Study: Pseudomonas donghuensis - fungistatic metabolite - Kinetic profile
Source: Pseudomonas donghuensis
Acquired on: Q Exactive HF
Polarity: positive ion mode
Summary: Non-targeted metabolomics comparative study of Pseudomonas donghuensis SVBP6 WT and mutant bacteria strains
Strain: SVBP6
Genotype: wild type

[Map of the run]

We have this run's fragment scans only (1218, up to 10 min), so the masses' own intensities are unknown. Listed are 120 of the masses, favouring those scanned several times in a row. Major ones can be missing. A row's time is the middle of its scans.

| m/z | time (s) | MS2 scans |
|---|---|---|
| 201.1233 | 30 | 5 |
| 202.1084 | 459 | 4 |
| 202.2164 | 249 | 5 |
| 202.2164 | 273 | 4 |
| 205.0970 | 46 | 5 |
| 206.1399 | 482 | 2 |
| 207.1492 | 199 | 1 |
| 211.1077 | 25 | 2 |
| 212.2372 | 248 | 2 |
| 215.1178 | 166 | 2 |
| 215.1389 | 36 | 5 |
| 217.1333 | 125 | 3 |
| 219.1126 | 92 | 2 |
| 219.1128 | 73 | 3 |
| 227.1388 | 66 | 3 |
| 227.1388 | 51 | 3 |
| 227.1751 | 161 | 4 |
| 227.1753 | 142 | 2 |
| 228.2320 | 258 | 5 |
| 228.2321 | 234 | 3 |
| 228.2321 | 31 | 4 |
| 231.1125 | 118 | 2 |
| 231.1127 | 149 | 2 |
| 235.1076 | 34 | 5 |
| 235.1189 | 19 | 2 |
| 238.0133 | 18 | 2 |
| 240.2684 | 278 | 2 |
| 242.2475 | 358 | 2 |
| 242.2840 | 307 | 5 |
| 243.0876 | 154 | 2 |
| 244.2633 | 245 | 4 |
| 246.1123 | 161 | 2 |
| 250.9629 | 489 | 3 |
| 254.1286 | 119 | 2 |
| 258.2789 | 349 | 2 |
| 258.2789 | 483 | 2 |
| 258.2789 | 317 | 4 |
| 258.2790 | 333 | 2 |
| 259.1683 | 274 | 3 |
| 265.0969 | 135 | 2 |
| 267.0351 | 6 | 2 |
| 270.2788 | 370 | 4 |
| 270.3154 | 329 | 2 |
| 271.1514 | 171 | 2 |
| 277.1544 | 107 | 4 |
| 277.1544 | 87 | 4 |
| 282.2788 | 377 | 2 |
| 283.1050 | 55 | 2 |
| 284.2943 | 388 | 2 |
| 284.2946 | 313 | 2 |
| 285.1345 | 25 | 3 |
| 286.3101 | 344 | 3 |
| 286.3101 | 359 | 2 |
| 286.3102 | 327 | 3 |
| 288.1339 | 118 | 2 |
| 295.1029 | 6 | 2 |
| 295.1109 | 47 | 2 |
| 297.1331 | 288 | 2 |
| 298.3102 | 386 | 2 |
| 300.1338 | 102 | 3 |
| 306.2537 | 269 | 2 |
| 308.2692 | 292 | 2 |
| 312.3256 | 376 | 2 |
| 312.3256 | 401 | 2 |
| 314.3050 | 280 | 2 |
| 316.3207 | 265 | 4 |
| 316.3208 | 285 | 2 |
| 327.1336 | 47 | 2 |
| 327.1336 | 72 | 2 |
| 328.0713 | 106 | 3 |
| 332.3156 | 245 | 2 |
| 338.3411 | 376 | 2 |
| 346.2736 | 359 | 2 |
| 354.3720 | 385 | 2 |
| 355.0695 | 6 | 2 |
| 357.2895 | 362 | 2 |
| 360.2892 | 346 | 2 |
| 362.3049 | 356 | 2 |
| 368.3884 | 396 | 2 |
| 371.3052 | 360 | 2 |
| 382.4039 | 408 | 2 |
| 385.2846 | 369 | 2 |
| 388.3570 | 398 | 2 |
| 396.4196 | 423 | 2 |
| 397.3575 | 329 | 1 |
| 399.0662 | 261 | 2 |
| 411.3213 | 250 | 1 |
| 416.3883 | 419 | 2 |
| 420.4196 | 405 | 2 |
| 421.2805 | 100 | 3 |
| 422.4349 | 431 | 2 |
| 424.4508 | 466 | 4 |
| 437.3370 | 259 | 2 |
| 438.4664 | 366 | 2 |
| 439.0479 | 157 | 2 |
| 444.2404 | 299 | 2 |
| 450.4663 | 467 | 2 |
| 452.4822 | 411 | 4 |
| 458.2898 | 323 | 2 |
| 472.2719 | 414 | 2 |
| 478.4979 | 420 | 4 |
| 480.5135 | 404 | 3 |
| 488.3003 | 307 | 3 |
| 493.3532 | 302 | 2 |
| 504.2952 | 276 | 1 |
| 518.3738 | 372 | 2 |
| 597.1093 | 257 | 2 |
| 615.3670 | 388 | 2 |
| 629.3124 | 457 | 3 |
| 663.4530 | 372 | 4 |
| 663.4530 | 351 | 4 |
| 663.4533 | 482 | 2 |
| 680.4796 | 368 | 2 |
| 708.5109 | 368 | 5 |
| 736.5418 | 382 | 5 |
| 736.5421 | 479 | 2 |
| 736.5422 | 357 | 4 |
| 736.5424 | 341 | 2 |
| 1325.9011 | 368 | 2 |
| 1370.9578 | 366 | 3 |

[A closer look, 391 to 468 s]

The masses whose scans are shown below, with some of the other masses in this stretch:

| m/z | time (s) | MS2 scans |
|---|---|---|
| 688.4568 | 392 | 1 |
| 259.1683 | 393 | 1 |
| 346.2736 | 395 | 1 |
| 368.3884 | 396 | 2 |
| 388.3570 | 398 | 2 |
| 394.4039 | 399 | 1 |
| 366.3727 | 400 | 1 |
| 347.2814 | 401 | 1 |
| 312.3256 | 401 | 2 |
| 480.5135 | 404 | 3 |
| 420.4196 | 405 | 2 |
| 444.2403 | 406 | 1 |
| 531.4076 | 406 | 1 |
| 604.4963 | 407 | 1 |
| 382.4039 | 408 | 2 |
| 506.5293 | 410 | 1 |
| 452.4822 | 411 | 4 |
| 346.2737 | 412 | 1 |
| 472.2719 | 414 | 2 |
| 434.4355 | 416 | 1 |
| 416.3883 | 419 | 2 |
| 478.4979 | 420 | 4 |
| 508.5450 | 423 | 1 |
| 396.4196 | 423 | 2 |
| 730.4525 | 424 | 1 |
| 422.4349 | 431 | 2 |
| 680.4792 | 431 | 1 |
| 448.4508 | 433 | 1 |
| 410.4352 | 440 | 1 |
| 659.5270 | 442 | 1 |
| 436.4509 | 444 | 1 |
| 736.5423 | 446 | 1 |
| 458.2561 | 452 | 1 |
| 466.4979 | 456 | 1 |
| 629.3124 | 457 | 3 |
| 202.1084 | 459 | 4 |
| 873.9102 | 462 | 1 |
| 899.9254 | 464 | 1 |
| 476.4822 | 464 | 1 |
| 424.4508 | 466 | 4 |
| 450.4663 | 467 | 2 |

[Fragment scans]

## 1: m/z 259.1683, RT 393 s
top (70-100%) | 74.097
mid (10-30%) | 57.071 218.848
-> Ranked ion formulas (unconfirmed): C12H24ClN4+ 0.08. Low-mass fragments fit 74.097 C4H12N+.

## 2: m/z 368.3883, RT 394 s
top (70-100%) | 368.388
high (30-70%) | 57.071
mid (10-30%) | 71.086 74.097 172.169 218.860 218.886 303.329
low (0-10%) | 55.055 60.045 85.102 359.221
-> Tentative composition C24H50NO+. Estimated probability 0.87.
Peak assignments:
  55.055: C4H7+
  57.071: C4H9+
  60.045: C2H6NO+
  71.086: C5H11+
  74.097: C4H12N+
  85.102: C6H13+
  172.169: C10H22NO+
  368.388: precursor

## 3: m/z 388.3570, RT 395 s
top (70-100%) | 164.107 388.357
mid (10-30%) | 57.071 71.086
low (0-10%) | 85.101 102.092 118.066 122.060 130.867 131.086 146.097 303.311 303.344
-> Likely formula C26H45NO ([M+H]+, ion C26H46NO+). Estimated probability 0.72.
Peak assignments:
  57.071: C4H9+
  71.086: C5H11+
  85.101: C6H13+
  102.092: C5H12NO+
  118.066: C8H8N+
  122.060: C7H8NO+
  131.086: C10H11+
  146.097: C10H12N+
  164.107: C10H14NO+
  388.357: precursor

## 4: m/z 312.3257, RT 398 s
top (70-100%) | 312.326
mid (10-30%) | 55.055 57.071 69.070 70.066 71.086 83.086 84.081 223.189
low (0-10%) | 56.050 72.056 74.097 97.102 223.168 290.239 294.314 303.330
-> Likely formula C20H41NO ([M+H]+, ion C20H42NO+). Estimated probability 0.88.
Peak assignments:
  55.055: C4H7+
  56.050: C3H6N+
  57.071: C4H9+
  69.070: C5H9+
  70.066: C4H8N+
  71.086: C5H11+
  74.097: C4H12N+
  83.086: C6H11+
  84.081: C5H10N+
  97.102: C7H13+
  312.326: precursor

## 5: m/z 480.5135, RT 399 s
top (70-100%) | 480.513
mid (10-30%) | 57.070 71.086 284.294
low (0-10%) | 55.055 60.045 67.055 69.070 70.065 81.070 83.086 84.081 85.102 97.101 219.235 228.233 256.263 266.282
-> Likely formula C32H65NO ([M+H]+, ion C32H66NO+). Estimated probability 0.86.
Peak assignments:
  55.055: C4H7+
  57.070: C4H9+
  60.045: C2H6NO+
  67.055: C5H7+
  69.070: C5H9+
  70.065: C4H8N+
  71.086: C5H11+
  81.070: C6H9+
  83.086: C6H11+
  84.081: C5H10N+
  85.102: C6H13+
  97.101: C7H13+
  228.233: C14H30NO+
  256.263: C16H34NO+
  284.294: C18H38NO+
  480.513: precursor

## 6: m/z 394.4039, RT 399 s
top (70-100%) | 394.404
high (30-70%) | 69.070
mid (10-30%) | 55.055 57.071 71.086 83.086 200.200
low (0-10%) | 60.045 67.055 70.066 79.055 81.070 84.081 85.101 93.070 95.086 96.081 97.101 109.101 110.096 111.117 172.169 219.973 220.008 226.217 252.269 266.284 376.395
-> Likely formula C26H51NO ([M+H]+, ion C26H52NO+). Estimated probability 0.74.
Peak assignments:
  55.055: C4H7+
  57.071: C4H9+
  60.045: C2H6NO+
  67.055: C5H7+
  69.070: C5H9+
  70.066: C4H8N+
  71.086: C5H11+
  79.055: C6H7+
  81.070: C6H9+
  83.086: C6H11+
  84.081: C5H10N+
  85.101: C6H13+
  93.070: C7H9+
  95.086: C7H11+
  96.081: C6H10N+
  97.101: C7H13+
  109.101: C8H13+
  110.096: C7H12N+
  111.117: C8H15+
  172.169: C10H22NO+
  200.200: C12H26NO+
  226.217: C14H28NO+
  252.269: C17H34N+
  266.284: C18H36N+
  376.395: C26H50N+
  394.404: precursor

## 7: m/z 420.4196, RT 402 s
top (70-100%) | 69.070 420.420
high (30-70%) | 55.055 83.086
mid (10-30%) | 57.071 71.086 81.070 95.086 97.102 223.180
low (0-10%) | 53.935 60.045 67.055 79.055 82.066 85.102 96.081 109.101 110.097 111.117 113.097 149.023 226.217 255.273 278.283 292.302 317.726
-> Tentative composition C28H54NO+. Estimated probability 0.59.
Peak assignments:
  55.055: C4H7+
  57.071: C4H9+
  60.045: C2H6NO+
  67.055: C5H7+
  69.070: C5H9+
  71.086: C5H11+
  79.055: C6H7+
  81.070: C6H9+
  82.066: C5H8N+
  83.086: C6H11+
  85.102: C6H13+
  95.086: C7H11+
  96.081: C6H10N+
  97.102: C7H13+
  109.101: C8H13+
  110.097: C7H12N+
  111.117: C8H15+
  113.097: C7H13O+
  226.217: C14H28NO+
  420.420: precursor

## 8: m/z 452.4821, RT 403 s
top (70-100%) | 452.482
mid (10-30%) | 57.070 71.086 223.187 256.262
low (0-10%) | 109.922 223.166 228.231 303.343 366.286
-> Tentative composition C30H62NO+.

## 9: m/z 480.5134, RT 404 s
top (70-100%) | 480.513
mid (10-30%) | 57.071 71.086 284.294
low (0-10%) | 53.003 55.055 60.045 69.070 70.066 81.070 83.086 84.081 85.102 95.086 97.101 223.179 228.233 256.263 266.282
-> Likely formula C32H65NO ([M+H]+, ion C32H66NO+). Estimated probability 0.85.
Peak assignments:
  55.055: C4H7+
  57.071: C4H9+
  60.045: C2H6NO+
  69.070: C5H9+
  70.066: C4H8N+
  71.086: C5H11+
  81.070: C6H9+
  83.086: C6H11+
  84.081: C5H10N+
  85.102: C6H13+
  95.086: C7H11+
  97.101: C7H13+
  228.233: C14H30NO+
  256.263: C16H34NO+
  284.294: C18H38NO+
  480.513: precursor

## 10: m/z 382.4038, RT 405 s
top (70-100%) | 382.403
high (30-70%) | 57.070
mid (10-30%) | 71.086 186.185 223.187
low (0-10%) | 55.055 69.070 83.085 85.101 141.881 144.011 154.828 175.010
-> Likely formula C25H51NO ([M+H]+, ion C25H52NO+). Estimated probability 0.79.
Peak assignments:
  55.055: C4H7+
  57.070: C4H9+
  69.070: C5H9+
  71.086: C5H11+
  83.085: C6H11+
  85.101: C6H13+
  186.185: C11H24NO+
  382.403: precursor

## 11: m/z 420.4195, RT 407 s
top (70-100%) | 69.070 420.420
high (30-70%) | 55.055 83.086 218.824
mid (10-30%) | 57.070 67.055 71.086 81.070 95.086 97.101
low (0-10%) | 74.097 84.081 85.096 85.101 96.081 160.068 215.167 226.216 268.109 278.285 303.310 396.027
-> Tentative composition C28H54NO+. Estimated probability 0.59.
Peak assignments:
  55.055: C4H7+
  57.070: C4H9+
  67.055: C5H7+
  69.070: C5H9+
  71.086: C5H11+
  74.097: C4H12N+
  81.070: C6H9+
  83.086: C6H11+
  84.081: C5H10N+
  85.101: C6H13+
  95.086: C7H11+
  96.081: C6H10N+
  97.101: C7H13+
  226.216: C14H28NO+
  278.285: C19H36N+
  420.420: precursor

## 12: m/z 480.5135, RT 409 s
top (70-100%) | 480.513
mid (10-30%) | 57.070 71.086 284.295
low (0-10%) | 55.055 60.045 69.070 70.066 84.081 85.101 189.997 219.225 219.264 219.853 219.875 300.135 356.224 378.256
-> Likely formula C32H65NO ([M+H]+, ion C32H66NO+). Estimated probability 0.82.
Peak assignments:
  55.055: C4H7+
  57.070: C4H9+
  60.045: C2H6NO+
  69.070: C5H9+
  70.066: C4H8N+
  71.086: C5H11+
  84.081: C5H10N+
  85.101: C6H13+
  284.295: C18H38NO+
  480.513: precursor

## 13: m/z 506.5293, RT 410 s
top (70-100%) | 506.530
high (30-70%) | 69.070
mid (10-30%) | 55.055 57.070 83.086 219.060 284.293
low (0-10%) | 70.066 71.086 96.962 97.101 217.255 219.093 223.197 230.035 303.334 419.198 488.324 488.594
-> Tentative composition C34H68NO+. A better scan would help confirm this. Estimated probability 0.78.
Chance of each structure for C34H67NO [M+H]+:
  N-[(Z)-octadec-9-enyl]hexadecanamide, CCCCCCCCC=CCCCCCCCCNC(=O)CCCCCCCCCCCCCCC, p=0.07
  N-hexadecyloctadec-9-enamide, CCCCCCCCC=CCCCCCCCC(=O)NCCCCCCCCCCCCCCCC, p=0.03
  not listed, p=0.90
Peak assignments:
  55.055: C4H7+
  57.070: C4H9+
  69.070: C5H9+
  70.066: C4H8N+
  71.086: C5H11+
  83.086: C6H11+
  97.101: C7H13+
  506.530: precursor

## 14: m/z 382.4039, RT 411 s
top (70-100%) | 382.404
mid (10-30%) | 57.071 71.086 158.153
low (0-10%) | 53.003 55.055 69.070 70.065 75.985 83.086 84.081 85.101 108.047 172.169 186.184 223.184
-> Likely formula C25H51NO ([M+H]+, ion C25H52NO+). Estimated probability 0.86.
Peak assignments:
  55.055: C4H7+
  57.071: C4H9+
  69.070: C5H9+
  70.065: C4H8N+
  71.086: C5H11+
  83.086: C6H11+
  84.081: C5H10N+
  85.101: C6H13+
  158.153: C9H20NO+
  172.169: C10H22NO+
  186.184: C11H24NO+
  382.404: precursor

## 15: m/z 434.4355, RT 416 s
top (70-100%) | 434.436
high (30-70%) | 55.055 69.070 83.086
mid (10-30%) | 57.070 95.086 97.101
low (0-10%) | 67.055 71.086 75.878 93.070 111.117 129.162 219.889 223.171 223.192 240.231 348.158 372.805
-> Low-mass fragments fit 111.117 C8H15+, 97.101 C7H13+, 95.086 C7H11+, 93.070 C7H9+, 71.086 C5H11+, 67.055 C5H7+.

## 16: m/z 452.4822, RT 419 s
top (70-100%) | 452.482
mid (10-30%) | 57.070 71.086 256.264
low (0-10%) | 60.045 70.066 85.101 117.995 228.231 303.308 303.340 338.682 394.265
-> Likely formula C30H61NO ([M+H]+, ion C30H62NO+). Estimated probability 0.88.
Chance of each structure for C30H61NO [M+H]+:
  N,N-di(tetradecyl)acetamide, CCCCCCCCCCCCCCN(CCCCCCCCCCCCCC)C(C)=O, p=0.07
  N-pentadecyl-N-tetradecylformamide, CCCCCCCCCCCCCCCN(C=O)CCCCCCCCCCCCCC, p=0.04
  N-tetradecylhexadecanamide, CCCCCCCCCCCCCCCC(=O)NCCCCCCCCCCCCCC, p=0.04
  not listed, p=0.85
Peak assignments:
  57.070: C4H9+
  60.045: C2H6NO+
  70.066: C4H8N+
  71.086: C5H11+
  85.101: C6H13+
  256.264: C16H34NO+
  452.482: precursor

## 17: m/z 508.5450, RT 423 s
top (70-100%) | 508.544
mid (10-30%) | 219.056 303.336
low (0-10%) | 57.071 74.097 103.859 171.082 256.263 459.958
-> Tentative composition C34H70NO+.

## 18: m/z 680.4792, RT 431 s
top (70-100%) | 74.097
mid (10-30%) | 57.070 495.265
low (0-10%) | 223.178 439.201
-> Low-mass fragments fit 74.097 C4H12N+, 57.070 C4H9+.

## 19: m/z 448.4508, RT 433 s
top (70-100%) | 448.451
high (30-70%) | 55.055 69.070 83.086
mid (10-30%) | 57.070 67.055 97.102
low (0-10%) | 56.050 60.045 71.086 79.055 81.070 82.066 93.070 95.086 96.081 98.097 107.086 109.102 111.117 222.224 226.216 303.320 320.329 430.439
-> Tentative composition C30H58NO+. Estimated probability 0.68.
Peak assignments:
  55.055: C4H7+
  56.050: C3H6N+
  57.070: C4H9+
  60.045: C2H6NO+
  67.055: C5H7+
  69.070: C5H9+
  71.086: C5H11+
  79.055: C6H7+
  81.070: C6H9+
  82.066: C5H8N+
  83.086: C6H11+
  93.070: C7H9+
  95.086: C7H11+
  96.081: C6H10N+
  97.102: C7H13+
  98.097: C6H12N+
  107.086: C8H11+
  109.102: C8H13+
  111.117: C8H15+
  448.451: precursor

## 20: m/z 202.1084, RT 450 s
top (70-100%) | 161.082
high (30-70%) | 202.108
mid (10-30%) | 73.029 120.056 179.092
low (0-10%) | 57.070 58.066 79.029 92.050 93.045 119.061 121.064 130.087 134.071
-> The ion is C10H12N5+. A better scan would help confirm this. Estimated probability 0.97.
Peak assignments:
  57.070: C4H9+
  58.066: C3H8N+
  79.029: C4H3N2+
  92.050: C6H6N+
  93.045: C5H5N2+
  119.061: C7H7N2+
  120.056: C6H6N3+
  134.071: C7H8N3+
  161.082: C8H9N4+
  202.108: precursor

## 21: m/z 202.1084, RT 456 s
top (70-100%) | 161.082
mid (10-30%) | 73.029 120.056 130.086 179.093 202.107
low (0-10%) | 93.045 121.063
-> The ion is C10H12N5+. A better scan would help confirm this. Estimated probability 0.97.
Peak assignments:
  93.045: C5H5N2+
  120.056: C6H6N3+
  161.082: C8H9N4+
  202.107: precursor

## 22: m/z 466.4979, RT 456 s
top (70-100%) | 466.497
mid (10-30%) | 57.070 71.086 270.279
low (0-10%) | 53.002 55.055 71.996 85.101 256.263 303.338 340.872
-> Likely formula C31H63NO ([M+H]+, ion C31H64NO+). Estimated probability 0.84.
Peak assignments:
  55.055: C4H7+
  57.070: C4H9+
  71.086: C5H11+
  85.101: C6H13+
  256.263: C16H34NO+
  270.279: C17H36NO+
  466.497: precursor

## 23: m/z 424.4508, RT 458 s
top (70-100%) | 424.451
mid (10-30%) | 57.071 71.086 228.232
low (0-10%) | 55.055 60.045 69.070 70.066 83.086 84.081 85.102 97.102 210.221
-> Likely formula C28H57NO ([M+H]+, ion C28H58NO+). Estimated probability 0.86.
Chance of each structure for C28H57NO [M+H]+:
  N-tetradecyltetradecan-1-imine oxide, CCCCCCCCCCCCCC=[N+]([O-])CCCCCCCCCCCCCC, p=0.18
  not listed, p=0.82
Peak assignments:
  55.055: C4H7+
  57.071: C4H9+
  60.045: C2H6NO+
  69.070: C5H9+
  70.066: C4H8N+
  71.086: C5H11+
  83.086: C6H11+
  84.081: C5H10N+
  85.102: C6H13+
  97.102: C7H13+
  210.221: C14H28N+
  228.232: C14H30NO+
  424.451: precursor

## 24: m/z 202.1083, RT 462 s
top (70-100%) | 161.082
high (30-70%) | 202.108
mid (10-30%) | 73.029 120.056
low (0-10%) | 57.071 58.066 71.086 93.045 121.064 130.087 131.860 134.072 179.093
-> The ion is C10H12N5+. A better scan would help confirm this. Estimated probability 0.97.
Peak assignments:
  57.071: C4H9+
  58.066: C3H8N+
  93.045: C5H5N2+
  120.056: C6H6N3+
  134.072: C7H8N3+
  161.082: C8H9N4+
  202.108: precursor

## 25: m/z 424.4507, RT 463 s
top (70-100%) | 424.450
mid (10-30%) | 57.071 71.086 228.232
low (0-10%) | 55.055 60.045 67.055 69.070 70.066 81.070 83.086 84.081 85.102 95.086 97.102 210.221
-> Likely formula C28H57NO ([M+H]+, ion C28H58NO+). Estimated probability 0.86.
Chance of each structure for C28H57NO [M+H]+:
  N-tetradecyltetradecan-1-imine oxide, CCCCCCCCCCCCCC=[N+]([O-])CCCCCCCCCCCCCC, p=0.18
  not listed, p=0.82
Peak assignments:
  55.055: C4H7+
  57.071: C4H9+
  60.045: C2H6NO+
  67.055: C5H7+
  69.070: C5H9+
  70.066: C4H8N+
  71.086: C5H11+
  81.070: C6H9+
  83.086: C6H11+
  84.081: C5H10N+
  85.102: C6H13+
  95.086: C7H11+
  97.102: C7H13+
  210.221: C14H28N+
  228.232: C14H30NO+
  424.450: precursor

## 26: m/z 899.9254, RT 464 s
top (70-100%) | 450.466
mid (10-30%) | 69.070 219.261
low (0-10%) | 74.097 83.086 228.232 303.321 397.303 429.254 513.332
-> Possibly a dimer of the ion at 450.466. Low-mass fragments fit 83.086 C6H11+, 74.097 C4H12N+.

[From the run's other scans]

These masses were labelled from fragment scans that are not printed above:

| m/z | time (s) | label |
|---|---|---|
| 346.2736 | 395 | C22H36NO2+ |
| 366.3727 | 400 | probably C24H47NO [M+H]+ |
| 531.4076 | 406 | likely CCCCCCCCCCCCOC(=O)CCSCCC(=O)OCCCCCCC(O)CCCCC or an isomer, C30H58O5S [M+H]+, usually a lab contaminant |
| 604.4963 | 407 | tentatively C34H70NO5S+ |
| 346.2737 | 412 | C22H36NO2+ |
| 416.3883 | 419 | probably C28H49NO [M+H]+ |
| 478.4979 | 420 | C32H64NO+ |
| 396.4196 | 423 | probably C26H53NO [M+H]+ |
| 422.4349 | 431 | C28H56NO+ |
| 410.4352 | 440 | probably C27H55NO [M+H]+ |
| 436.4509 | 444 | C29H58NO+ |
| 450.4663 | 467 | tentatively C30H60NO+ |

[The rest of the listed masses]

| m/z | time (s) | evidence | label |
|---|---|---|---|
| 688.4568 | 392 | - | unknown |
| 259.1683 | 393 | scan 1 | unknown |
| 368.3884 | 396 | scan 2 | tentatively C24H50NO+ |
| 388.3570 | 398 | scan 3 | probably C26H45NO [M+H]+ |
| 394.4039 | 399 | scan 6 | probably C26H51NO [M+H]+ |
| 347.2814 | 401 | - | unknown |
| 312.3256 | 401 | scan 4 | probably C20H41NO [M+H]+ |
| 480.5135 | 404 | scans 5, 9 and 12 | probably C32H65NO [M+H]+ |
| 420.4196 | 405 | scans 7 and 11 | tentatively C28H54NO+ |
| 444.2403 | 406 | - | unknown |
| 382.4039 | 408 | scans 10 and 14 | probably C25H51NO [M+H]+ |
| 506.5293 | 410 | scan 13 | tentatively C34H68NO+ |
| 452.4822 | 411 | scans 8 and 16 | probably C30H61NO [M+H]+ |
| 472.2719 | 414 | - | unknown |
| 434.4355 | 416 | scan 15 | unknown |
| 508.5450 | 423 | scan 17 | tentatively C34H70NO+ |
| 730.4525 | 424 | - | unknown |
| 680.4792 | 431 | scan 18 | unknown |
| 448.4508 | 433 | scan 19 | tentatively C30H58NO+ |
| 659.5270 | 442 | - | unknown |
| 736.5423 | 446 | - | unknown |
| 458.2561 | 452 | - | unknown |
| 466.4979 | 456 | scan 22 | probably C31H63NO [M+H]+ |
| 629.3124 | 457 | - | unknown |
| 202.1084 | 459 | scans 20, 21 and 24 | probably C10H12N5+ |
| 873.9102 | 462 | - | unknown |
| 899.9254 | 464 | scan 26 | unknown |
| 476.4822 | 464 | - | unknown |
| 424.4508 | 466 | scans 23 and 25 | probably C28H57NO [M+H]+ |